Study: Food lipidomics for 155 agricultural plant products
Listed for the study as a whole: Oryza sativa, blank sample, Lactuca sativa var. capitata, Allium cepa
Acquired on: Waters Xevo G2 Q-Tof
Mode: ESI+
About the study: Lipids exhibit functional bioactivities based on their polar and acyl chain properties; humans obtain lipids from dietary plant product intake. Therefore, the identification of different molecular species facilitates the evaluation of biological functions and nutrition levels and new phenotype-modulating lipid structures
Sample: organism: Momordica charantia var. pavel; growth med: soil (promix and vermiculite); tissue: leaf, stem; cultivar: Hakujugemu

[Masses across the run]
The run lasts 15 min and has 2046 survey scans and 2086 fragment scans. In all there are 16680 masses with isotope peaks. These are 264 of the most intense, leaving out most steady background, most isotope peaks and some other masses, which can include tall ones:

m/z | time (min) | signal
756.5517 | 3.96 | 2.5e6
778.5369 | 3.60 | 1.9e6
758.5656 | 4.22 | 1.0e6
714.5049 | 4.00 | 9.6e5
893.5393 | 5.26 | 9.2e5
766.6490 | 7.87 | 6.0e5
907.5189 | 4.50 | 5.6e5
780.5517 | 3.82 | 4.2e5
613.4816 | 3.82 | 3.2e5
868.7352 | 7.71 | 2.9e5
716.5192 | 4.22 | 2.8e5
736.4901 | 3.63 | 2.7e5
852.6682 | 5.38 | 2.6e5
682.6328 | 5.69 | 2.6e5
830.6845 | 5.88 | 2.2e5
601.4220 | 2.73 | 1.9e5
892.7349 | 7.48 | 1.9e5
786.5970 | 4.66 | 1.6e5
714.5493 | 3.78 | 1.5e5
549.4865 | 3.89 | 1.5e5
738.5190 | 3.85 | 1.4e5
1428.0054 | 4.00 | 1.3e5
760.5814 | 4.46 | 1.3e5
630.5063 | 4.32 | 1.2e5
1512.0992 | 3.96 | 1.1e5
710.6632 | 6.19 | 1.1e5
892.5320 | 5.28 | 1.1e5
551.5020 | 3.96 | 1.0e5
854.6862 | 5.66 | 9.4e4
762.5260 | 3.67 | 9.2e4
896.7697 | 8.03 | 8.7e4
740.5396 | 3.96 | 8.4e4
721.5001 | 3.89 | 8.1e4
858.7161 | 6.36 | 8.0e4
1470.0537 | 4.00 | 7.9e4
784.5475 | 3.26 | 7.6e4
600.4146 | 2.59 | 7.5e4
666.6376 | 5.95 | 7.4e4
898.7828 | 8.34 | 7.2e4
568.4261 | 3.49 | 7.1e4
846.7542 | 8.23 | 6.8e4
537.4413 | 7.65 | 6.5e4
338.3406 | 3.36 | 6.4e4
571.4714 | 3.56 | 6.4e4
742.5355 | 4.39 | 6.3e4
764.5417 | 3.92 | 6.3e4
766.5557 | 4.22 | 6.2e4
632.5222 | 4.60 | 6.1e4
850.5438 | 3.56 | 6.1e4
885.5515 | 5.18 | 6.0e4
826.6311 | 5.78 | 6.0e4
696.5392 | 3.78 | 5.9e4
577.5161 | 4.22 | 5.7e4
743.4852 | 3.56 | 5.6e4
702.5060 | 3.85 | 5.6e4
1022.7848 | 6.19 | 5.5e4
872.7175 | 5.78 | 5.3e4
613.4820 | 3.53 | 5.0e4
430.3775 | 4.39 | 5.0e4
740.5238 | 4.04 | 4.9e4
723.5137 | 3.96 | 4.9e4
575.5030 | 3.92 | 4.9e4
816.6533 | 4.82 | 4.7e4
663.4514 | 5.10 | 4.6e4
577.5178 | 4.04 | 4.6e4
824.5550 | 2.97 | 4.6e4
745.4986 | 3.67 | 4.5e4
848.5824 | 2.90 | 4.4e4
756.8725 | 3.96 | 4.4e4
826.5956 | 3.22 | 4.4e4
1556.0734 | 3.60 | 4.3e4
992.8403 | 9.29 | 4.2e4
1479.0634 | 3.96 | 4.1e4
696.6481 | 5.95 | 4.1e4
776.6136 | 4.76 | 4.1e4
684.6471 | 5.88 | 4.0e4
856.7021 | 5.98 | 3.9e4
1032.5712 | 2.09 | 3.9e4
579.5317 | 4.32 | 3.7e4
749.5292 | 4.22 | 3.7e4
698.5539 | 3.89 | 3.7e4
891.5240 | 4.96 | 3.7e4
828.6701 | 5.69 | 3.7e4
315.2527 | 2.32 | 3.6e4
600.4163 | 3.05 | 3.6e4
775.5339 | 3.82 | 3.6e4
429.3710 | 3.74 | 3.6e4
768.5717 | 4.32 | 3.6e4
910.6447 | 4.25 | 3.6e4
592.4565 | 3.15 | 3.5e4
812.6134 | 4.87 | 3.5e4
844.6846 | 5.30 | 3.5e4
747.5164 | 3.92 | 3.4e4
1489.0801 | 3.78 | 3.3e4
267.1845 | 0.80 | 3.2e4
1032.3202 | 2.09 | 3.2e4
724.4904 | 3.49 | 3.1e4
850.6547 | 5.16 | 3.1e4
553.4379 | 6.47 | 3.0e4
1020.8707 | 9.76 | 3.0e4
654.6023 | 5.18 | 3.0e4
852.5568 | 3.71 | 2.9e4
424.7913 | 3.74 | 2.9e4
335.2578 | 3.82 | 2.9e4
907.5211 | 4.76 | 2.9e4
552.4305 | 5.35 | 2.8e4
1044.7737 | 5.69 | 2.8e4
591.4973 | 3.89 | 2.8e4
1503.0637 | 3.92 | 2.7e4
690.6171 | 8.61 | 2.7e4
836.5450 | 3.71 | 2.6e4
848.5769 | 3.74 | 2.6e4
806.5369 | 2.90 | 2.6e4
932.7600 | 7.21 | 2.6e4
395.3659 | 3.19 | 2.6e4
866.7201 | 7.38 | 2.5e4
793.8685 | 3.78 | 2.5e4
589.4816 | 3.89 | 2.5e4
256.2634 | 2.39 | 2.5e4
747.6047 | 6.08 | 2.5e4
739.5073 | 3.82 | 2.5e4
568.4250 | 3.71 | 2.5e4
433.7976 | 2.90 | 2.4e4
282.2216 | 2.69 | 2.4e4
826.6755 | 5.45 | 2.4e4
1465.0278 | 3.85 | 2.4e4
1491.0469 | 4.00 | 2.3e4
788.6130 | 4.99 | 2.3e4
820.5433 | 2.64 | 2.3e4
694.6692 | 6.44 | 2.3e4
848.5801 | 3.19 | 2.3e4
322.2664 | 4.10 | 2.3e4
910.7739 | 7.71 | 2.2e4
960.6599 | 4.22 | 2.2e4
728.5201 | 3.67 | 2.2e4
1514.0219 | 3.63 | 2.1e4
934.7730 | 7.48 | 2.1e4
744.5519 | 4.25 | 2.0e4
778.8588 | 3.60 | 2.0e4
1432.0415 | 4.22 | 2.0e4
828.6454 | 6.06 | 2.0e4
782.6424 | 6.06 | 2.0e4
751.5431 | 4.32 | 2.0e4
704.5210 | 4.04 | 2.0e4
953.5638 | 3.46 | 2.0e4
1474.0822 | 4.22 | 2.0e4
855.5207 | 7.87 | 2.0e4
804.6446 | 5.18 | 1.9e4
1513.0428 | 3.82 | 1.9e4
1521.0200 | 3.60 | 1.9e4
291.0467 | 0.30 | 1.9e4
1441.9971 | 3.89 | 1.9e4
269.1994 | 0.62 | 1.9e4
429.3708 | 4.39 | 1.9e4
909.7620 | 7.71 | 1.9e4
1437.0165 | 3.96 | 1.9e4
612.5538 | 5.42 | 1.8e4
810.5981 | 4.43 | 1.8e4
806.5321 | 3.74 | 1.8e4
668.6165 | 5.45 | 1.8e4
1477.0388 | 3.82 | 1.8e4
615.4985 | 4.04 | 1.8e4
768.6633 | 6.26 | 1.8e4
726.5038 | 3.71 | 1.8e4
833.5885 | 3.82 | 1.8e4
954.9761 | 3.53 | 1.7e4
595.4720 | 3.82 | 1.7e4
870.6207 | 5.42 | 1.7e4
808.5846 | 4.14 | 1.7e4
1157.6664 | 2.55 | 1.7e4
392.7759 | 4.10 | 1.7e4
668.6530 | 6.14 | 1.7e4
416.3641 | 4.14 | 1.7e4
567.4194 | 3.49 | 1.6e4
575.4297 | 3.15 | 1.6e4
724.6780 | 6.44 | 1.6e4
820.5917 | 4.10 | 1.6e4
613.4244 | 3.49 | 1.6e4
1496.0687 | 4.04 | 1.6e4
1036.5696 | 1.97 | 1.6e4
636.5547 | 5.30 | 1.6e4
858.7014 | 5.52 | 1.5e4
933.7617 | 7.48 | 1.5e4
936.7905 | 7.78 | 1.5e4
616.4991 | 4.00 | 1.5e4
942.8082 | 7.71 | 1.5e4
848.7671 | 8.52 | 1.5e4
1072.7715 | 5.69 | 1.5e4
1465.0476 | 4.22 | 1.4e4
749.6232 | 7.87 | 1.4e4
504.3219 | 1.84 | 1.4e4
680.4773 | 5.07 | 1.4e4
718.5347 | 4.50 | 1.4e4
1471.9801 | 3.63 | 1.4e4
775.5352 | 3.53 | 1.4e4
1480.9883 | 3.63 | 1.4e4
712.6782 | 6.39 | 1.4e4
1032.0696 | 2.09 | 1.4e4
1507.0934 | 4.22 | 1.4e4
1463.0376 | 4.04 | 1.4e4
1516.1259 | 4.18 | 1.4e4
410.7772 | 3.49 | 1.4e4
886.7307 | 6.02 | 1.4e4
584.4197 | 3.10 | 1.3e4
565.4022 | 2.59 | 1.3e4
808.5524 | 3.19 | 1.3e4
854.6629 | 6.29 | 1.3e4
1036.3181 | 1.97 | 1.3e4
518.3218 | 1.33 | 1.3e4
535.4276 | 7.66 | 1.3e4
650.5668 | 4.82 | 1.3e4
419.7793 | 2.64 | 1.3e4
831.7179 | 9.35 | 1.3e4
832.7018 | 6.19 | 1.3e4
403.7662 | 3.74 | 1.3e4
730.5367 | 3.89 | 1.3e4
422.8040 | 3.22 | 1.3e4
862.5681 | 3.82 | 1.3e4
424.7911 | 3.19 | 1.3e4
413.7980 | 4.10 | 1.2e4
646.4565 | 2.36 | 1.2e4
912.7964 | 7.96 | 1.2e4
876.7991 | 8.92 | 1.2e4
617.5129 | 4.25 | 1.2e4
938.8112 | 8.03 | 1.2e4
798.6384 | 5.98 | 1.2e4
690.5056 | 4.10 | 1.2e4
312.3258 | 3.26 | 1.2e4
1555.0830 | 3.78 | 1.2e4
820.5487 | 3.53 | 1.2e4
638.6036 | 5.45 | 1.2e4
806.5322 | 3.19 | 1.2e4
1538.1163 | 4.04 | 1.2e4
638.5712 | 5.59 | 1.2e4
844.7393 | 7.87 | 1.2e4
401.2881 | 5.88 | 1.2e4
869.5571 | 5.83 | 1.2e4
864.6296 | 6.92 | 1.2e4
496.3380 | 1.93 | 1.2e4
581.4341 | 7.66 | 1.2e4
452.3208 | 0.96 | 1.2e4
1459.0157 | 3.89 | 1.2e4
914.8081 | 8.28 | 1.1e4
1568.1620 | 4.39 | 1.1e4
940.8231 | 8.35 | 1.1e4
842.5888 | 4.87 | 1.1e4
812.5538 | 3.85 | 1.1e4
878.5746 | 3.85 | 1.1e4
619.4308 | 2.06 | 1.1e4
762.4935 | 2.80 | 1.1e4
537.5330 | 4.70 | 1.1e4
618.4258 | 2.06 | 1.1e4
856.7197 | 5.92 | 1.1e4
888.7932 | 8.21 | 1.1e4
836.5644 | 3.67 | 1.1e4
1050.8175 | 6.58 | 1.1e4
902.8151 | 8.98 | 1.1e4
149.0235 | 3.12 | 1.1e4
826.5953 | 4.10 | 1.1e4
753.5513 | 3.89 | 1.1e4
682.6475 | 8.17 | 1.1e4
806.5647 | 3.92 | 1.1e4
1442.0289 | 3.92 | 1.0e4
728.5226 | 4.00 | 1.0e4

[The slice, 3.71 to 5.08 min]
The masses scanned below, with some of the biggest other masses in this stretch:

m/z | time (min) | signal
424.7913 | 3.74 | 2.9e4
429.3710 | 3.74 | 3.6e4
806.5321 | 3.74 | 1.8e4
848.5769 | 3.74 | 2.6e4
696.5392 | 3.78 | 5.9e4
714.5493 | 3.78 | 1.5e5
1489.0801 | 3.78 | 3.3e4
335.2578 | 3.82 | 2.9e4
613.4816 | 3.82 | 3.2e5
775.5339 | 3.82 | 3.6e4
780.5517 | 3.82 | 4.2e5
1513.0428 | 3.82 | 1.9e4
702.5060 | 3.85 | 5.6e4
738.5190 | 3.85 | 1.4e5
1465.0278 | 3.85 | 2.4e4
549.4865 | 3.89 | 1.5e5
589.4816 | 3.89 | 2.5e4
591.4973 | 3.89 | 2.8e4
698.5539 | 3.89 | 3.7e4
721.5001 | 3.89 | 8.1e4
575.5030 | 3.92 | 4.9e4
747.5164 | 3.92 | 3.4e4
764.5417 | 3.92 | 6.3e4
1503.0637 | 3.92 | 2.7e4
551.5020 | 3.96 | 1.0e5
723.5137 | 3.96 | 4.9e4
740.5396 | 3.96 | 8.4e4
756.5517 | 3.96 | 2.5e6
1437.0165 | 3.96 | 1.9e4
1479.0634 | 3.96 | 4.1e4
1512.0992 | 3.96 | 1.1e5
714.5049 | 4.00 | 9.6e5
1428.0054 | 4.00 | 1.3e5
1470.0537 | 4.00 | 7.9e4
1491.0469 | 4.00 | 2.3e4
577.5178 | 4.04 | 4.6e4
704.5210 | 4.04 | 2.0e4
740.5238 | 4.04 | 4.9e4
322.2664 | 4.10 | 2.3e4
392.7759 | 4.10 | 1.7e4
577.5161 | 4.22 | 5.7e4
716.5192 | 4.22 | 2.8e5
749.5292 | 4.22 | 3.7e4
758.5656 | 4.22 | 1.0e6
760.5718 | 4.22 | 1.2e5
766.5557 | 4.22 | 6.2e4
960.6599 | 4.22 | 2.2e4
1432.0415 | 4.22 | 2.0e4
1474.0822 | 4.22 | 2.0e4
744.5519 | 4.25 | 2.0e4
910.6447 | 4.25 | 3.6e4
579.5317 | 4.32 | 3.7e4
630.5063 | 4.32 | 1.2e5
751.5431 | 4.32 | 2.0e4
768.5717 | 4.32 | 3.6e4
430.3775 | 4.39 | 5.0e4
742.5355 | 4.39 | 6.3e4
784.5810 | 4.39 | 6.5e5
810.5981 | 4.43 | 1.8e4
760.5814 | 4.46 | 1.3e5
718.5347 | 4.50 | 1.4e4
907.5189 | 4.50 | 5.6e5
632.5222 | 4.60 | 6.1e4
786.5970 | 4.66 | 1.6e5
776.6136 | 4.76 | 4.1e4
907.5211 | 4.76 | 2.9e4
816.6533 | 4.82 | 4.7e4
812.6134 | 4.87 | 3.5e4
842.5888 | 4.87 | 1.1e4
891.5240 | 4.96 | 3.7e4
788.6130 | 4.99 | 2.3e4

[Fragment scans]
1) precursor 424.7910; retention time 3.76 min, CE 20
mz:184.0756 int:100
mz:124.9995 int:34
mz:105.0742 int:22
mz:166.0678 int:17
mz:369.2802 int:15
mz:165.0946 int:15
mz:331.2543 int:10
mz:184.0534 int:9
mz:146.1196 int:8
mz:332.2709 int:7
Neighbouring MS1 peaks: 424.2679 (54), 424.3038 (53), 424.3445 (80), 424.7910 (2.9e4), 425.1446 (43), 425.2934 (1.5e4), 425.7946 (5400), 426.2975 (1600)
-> Likely multiply charged ion. Another ion of the same compound would help confirm this.

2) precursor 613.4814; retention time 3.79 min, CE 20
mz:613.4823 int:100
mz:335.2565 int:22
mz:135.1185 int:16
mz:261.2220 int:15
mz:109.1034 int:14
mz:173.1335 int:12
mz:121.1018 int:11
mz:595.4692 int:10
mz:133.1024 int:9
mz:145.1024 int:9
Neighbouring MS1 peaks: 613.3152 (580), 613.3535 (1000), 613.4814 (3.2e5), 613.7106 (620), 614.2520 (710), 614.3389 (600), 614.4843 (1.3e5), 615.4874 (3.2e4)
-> Mass differences fit H2O to 595.4692. Assigned product ions: 595.4692 C39H63O4+, 335.2565 C21H35O3+, 261.2220 C18H29O+, 173.1335 C13H17+, 135.1185 C10H15+, 133.1024 C10H13+. Likely formula C39H64O5 ([M+H]+, ion C39H65O5+).

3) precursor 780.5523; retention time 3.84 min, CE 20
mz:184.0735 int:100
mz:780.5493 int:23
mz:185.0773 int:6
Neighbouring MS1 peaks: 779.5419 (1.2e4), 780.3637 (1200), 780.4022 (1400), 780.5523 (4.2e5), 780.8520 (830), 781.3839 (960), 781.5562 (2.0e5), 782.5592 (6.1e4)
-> Likely formula C44H78NO8P ([M+H]+, ion C44H79NO8P+).

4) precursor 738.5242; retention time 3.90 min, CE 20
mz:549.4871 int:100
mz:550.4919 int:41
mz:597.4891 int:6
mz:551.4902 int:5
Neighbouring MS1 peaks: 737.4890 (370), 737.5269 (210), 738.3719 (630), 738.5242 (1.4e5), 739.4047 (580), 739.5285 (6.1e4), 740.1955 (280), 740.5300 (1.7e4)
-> Fragments: 597.4891 C32H70O7P+, 549.4871 C35H65O4+. Formula only (level 4): ion C38H77NO10P+; adduct uncertain.

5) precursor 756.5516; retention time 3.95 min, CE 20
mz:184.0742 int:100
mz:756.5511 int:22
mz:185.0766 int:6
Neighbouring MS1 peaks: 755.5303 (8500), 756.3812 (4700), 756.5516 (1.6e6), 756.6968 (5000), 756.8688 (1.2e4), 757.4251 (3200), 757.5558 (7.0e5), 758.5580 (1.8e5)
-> [M+H]+ of PC 34:3, C42H78NO8P (rule-based lipid annotation).

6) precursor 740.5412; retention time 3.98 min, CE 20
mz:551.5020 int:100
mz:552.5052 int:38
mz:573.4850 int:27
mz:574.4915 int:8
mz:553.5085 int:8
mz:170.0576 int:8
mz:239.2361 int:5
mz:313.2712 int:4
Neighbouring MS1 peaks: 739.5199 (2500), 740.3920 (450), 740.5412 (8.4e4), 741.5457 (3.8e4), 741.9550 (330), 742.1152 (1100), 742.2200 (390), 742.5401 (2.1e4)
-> Assigned ions: 574.4915 C33H69NO4P+, 551.5020 C35H67O4+, 313.2712 C19H37O3+, 239.2361 C16H31O+, 170.0576 C4H13NO4P+. PG 32:0, C38H75O10P, [M+NH4]+; phosphatidylglycerol (or its isomer BMP) by its class-specific fragments. Sum composition; the individual chains are not resolved.

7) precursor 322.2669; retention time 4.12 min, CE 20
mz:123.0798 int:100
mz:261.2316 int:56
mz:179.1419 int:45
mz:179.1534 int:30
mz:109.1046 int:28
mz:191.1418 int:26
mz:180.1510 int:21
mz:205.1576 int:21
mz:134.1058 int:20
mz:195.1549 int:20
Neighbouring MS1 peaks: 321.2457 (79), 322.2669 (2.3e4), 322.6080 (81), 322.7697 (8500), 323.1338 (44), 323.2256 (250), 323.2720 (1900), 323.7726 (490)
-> Likely multiply charged ion. Another ion of the same compound would help confirm this.

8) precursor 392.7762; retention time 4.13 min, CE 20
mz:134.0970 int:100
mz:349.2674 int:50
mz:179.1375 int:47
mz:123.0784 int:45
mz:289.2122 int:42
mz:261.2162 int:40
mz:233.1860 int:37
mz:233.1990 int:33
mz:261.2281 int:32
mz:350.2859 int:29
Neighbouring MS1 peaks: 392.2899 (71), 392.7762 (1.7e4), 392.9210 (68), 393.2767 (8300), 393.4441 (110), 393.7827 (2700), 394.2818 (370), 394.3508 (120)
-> By mass alone: 134.0970 C9H12N+. Formula: undetermined. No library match.

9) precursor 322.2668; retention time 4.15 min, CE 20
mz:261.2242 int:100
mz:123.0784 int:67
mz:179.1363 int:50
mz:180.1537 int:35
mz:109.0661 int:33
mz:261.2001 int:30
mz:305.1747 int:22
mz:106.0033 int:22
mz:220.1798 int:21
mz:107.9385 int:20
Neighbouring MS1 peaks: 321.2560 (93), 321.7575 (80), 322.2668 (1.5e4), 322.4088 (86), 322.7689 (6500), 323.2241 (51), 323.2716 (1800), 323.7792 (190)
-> Likely multiply charged ion. Another ion of the same compound would help confirm this.

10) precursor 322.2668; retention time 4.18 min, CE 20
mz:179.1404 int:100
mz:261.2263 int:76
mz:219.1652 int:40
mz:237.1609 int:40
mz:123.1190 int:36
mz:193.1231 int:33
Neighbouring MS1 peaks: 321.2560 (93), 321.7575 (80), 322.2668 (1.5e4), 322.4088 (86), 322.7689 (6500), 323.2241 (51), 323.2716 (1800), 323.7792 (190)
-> Likely multiply charged ion. Another ion of the same compound would help confirm this.

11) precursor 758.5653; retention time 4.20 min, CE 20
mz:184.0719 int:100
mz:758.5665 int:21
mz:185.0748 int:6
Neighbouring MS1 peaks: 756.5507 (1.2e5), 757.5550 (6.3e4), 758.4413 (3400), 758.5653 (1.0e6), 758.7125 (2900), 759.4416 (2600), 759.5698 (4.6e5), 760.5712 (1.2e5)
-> A weak lead: PC 34:2, C42H80NO8P, [M+H]+.

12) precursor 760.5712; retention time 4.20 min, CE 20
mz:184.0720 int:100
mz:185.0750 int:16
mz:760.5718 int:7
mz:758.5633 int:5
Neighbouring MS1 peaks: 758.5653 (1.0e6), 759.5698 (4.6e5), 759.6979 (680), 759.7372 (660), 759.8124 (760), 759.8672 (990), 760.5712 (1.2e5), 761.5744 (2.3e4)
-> Probably PC 34:2, C42H80NO8P, as [M+H]+. What was isolated is the M+2 isotope of that ion.

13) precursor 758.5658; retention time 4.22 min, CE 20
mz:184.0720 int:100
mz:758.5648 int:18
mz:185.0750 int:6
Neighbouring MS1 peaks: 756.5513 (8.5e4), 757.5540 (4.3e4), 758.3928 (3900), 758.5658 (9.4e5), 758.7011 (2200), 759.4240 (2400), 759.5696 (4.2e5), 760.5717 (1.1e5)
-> A weak lead: PC 34:2, C42H80NO8P, [M+H]+.

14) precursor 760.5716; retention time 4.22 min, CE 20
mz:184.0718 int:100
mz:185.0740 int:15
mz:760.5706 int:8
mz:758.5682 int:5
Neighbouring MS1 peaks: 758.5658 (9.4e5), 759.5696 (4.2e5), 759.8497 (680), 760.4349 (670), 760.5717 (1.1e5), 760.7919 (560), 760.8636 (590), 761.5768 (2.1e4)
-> Probably PC 34:2, C42H80NO8P, as [M+H]+. What was isolated is the M+2 isotope of that ion.

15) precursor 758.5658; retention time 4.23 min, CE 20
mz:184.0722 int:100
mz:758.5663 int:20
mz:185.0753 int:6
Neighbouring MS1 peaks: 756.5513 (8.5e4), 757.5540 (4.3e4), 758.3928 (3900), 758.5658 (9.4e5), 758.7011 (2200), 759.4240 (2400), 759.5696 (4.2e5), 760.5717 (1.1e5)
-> A weak lead: PC 34:2, C42H80NO8P, [M+H]+.

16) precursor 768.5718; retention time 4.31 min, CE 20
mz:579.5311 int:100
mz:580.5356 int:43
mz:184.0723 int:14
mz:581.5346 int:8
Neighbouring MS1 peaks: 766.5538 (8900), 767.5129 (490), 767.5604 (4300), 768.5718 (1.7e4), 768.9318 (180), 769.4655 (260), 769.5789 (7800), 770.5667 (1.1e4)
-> Level 3: PG 34:0 | C40H79O10P | [M+NH4]+.

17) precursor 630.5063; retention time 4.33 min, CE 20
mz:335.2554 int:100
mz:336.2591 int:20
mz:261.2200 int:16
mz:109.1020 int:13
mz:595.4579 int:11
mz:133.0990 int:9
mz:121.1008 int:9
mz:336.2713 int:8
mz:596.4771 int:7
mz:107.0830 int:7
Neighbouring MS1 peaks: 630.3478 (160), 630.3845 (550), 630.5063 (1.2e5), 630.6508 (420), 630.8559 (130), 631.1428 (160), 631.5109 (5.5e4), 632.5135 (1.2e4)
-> Peaks explained: 335.2554 C21H35O3+, 261.2200 C18H29O+, 109.1020 C8H13+. Likely formula C39H64O5 ([M+NH4]+, ion C39H68NO5+). Class: Glycerolipids.

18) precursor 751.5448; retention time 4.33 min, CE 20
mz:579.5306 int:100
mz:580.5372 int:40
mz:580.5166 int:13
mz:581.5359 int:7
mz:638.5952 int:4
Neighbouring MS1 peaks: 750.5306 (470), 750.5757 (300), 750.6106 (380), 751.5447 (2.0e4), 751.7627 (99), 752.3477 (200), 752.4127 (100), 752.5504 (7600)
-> Comes out with scan 16, and together they fit one molecule, C40H79O10P, as [M+NH4]+ there and [M+H]+ here. The ion is then C40H80O10P+.

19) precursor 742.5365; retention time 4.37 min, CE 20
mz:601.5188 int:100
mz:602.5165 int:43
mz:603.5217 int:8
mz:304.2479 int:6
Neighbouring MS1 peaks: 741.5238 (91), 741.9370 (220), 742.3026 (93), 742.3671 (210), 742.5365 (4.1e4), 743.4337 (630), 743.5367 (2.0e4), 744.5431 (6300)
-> Peaks explained: 602.5165 C38H68NO4+, 601.5188 C39H69O4+, 304.2479 C16H34NO4+. Level 3: PE 36:3 | C41H76NO8P | [M+H]+.

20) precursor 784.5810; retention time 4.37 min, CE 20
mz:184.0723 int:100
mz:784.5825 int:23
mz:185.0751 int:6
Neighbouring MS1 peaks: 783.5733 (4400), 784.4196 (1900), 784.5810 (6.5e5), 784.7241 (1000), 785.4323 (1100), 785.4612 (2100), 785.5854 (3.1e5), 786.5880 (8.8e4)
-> Likely formula C44H82NO8P ([M+H]+, ion C44H83NO8P+).

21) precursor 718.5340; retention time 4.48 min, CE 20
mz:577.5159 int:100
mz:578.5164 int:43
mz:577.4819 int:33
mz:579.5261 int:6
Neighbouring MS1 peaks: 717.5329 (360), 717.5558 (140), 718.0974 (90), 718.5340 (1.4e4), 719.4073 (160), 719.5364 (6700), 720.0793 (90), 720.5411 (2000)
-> PE 34:1, C39H76NO8P, [M+H]+; phosphatidylethanolamine by its class-specific fragments.

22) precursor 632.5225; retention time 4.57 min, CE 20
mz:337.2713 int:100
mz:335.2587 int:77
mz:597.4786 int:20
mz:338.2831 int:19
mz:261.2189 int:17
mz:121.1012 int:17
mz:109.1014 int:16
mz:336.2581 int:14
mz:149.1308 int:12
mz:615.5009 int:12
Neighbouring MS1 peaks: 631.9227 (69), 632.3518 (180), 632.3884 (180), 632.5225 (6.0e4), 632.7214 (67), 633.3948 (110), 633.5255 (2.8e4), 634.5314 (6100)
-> Assigned product ions: 337.2713 C21H37O3+, 335.2587 C21H35O3+. The ion is C39H70NO5+. Class: Glycerolipids.

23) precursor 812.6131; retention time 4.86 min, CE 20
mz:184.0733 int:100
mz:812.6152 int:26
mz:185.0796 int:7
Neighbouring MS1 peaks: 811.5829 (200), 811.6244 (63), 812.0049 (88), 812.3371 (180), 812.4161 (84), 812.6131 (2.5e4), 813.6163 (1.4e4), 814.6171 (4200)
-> PC 38:3, C46H86NO8P, [M+H]+; phosphatidylcholine by its class-specific fragments.

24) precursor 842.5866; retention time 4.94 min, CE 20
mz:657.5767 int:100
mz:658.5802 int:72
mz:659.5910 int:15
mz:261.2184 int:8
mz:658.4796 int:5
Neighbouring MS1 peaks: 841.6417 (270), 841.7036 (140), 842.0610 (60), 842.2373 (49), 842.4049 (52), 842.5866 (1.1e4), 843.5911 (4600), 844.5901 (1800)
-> Lipid: PS 40:3 (C46H84NO10P, [M+H]+).

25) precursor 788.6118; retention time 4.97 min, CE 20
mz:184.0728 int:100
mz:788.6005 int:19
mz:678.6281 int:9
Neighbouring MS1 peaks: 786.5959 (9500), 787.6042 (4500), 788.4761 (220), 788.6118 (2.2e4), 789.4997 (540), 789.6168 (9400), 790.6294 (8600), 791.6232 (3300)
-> PC 36:1, C44H86NO8P, [M+H]+; phosphatidylcholine by its class-specific fragments. Sum composition; the individual chains are not resolved.

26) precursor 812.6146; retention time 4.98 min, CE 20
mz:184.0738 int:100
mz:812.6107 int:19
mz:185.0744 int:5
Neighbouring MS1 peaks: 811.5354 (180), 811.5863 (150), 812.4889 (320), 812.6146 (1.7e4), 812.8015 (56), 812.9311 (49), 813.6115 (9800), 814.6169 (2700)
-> Lipid: PC 38:3 (C46H86NO8P, [M+H]+).

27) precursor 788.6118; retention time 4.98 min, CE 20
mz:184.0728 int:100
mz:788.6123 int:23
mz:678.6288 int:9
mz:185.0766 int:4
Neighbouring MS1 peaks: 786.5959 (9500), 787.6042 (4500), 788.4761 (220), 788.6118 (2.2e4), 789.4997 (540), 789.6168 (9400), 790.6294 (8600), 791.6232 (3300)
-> Level 3: PC 36:1 | C44H86NO8P | [M+H]+.

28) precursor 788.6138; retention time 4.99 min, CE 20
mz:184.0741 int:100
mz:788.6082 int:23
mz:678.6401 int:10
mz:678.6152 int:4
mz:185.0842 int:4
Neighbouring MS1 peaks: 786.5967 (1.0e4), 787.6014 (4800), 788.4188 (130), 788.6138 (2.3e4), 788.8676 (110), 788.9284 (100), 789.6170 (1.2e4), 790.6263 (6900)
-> PC 36:1, C44H86NO8P, [M+H]+; phosphatidylcholine by its class-specific fragments.

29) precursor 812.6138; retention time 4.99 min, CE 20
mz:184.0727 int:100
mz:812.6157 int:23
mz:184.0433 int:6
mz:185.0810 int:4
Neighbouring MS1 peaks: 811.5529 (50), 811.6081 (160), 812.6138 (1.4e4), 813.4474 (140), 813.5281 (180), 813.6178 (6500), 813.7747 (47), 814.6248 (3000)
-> Fragment formulas: 185.0810 C9H13O4+, 184.0727 C5H15NO4P+. phosphatidylcholine; PC 38:3; C46H86NO8P; [M+H]+.

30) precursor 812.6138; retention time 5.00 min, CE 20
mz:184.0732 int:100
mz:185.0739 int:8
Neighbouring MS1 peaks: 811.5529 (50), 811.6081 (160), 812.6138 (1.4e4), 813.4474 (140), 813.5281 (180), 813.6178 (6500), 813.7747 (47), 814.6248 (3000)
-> Lipid: PC 38:3 (C46H86NO8P, [M+H]+). Sum composition; the individual chains are not resolved.

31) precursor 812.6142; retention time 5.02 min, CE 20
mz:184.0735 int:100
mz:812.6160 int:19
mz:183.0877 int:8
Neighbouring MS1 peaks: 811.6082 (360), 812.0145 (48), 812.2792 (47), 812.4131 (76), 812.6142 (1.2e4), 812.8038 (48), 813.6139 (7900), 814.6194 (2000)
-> [M+H]+ of PC 38:3, C46H86NO8P (rule-based lipid annotation).

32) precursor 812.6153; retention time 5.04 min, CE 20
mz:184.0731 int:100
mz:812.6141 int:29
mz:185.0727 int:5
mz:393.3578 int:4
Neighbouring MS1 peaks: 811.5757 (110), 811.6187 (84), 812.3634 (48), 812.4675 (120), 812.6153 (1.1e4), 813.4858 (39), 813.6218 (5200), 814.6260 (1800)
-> Lipid: PC 38:3 (C46H86NO8P, [M+H]+).

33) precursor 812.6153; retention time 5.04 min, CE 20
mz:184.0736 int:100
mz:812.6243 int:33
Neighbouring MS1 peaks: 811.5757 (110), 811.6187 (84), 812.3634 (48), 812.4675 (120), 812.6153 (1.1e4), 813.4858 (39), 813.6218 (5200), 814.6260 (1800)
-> phosphatidylcholine; PC 38:3; C46H86NO8P; [M+H]+.

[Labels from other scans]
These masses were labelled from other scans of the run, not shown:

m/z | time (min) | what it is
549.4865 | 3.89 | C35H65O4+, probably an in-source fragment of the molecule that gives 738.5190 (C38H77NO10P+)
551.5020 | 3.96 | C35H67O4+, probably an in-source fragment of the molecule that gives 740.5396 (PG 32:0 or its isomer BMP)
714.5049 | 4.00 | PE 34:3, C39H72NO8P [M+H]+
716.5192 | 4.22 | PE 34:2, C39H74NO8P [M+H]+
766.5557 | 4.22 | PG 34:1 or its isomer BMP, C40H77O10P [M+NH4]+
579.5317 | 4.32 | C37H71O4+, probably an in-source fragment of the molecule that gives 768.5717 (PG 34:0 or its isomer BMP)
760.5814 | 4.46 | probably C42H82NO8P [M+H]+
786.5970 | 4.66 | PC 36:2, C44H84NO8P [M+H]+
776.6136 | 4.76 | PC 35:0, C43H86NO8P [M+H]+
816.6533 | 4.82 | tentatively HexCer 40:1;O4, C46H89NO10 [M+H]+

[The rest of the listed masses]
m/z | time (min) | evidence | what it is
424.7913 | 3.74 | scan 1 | probably a multiply charged ion
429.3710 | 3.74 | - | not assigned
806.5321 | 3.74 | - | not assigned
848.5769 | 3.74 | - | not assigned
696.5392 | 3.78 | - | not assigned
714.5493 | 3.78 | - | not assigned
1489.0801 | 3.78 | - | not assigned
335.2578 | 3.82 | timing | probably an in-source fragment of the molecule that gives 613.4816 (C39H64O5)
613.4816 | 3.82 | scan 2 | probably C39H64O5 [M+H]+
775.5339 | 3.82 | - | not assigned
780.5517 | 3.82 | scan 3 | probably C44H78NO8P [M+H]+
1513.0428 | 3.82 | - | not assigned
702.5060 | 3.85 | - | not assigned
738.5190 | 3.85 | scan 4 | C38H77NO10P+
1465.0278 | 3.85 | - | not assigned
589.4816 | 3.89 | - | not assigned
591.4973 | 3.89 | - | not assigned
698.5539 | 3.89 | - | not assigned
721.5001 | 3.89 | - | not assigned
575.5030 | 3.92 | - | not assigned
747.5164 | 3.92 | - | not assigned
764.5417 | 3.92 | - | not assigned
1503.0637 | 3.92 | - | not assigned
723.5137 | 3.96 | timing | probably [M+H]+ of the molecule that gives 740.5396 (PG 32:0 or its isomer BMP)
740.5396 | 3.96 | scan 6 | PG 32:0 or its isomer BMP, C38H75O10P [M+NH4]+
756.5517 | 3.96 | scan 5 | PC 34:3, C42H78NO8P [M+H]+
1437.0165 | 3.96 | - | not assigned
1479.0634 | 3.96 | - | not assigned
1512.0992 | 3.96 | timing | probably [2M+H]+ of the molecule that gives 756.5517 (PC 34:3)
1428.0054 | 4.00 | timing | probably [2M+H]+ of the molecule that gives 714.5049 (PE 34:3)
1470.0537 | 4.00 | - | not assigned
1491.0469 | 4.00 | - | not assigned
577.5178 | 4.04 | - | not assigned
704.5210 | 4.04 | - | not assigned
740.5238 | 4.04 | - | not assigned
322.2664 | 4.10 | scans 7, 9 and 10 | probably a multiply charged ion
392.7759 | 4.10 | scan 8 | not assigned
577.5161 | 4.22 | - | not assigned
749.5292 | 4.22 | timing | probably [M+H]+ of the molecule that gives 766.5557 (PG 34:1 or its isomer BMP)
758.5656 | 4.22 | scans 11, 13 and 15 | tentatively PC 34:2, C42H80NO8P [M+H]+
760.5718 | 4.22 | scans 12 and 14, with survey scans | probably an isotope peak of 758.5656
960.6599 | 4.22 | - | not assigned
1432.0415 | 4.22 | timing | probably [2M+H]+ of the molecule that gives 716.5192 (PE 34:2)
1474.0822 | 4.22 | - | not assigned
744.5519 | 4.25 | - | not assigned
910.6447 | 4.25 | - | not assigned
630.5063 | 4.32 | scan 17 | probably C39H64O5 [M+NH4]+
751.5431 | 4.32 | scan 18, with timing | probably [M+H]+ of the molecule that gives 768.5717 (PG 34:0 or its isomer BMP)
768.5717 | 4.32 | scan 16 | PG 34:0 or its isomer BMP, C40H79O10P [M+NH4]+
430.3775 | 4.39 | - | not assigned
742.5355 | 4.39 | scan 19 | PE 36:3, C41H76NO8P [M+H]+
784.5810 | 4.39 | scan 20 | probably C44H82NO8P [M+H]+
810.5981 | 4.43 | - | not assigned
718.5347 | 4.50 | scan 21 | PE 34:1, C39H76NO8P [M+H]+
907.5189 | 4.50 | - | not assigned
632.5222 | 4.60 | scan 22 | C39H70NO5+
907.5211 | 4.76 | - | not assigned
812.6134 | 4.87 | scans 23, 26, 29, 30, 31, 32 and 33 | PC 38:3, C46H86NO8P [M+H]+
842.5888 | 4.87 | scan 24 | PS 40:3, C46H84NO10P [M+H]+
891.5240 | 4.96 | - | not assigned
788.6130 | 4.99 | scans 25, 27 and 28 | PC 36:1, C44H86NO8P [M+H]+

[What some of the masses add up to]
- At 3.82 min, 2 masses probably come from one molecule, C39H64O5: 613.4816 [M+H]+ and 335.2578 fragment.
- At 3.96 min, 2 masses probably come from one molecule, PC 34:3 (C42H78NO8P): 756.5517 [M+H]+ and 1512.0992 [2M+H]+.
- At 3.96 min, 3 masses probably come from one molecule, PG 32:0 or its isomer BMP (C38H75O10P): 740.5396 [M+NH4]+, 723.5137 [M+H]+ and 551.5020 fragment.
- At 4.00 min, 2 masses probably come from one molecule, PE 34:3 (C39H72NO8P): 714.5049 [M+H]+ and 1428.0054 [2M+H]+.
- At 4.22 min, 2 masses probably come from one molecule, PE 34:2 (C39H74NO8P): 716.5192 [M+H]+ and 1432.0415 [2M+H]+.
- At 4.22 min, 2 masses probably come from one molecule, PG 34:1 or its isomer BMP (C40H77O10P): 766.5557 [M+NH4]+ and 749.5292 [M+H]+.
- At 4.32 min, 3 masses probably come from one molecule, PG 34:0 or its isomer BMP (C40H79O10P): 768.5717 [M+NH4]+, 751.5431 [M+H]+ and 579.5317 fragment.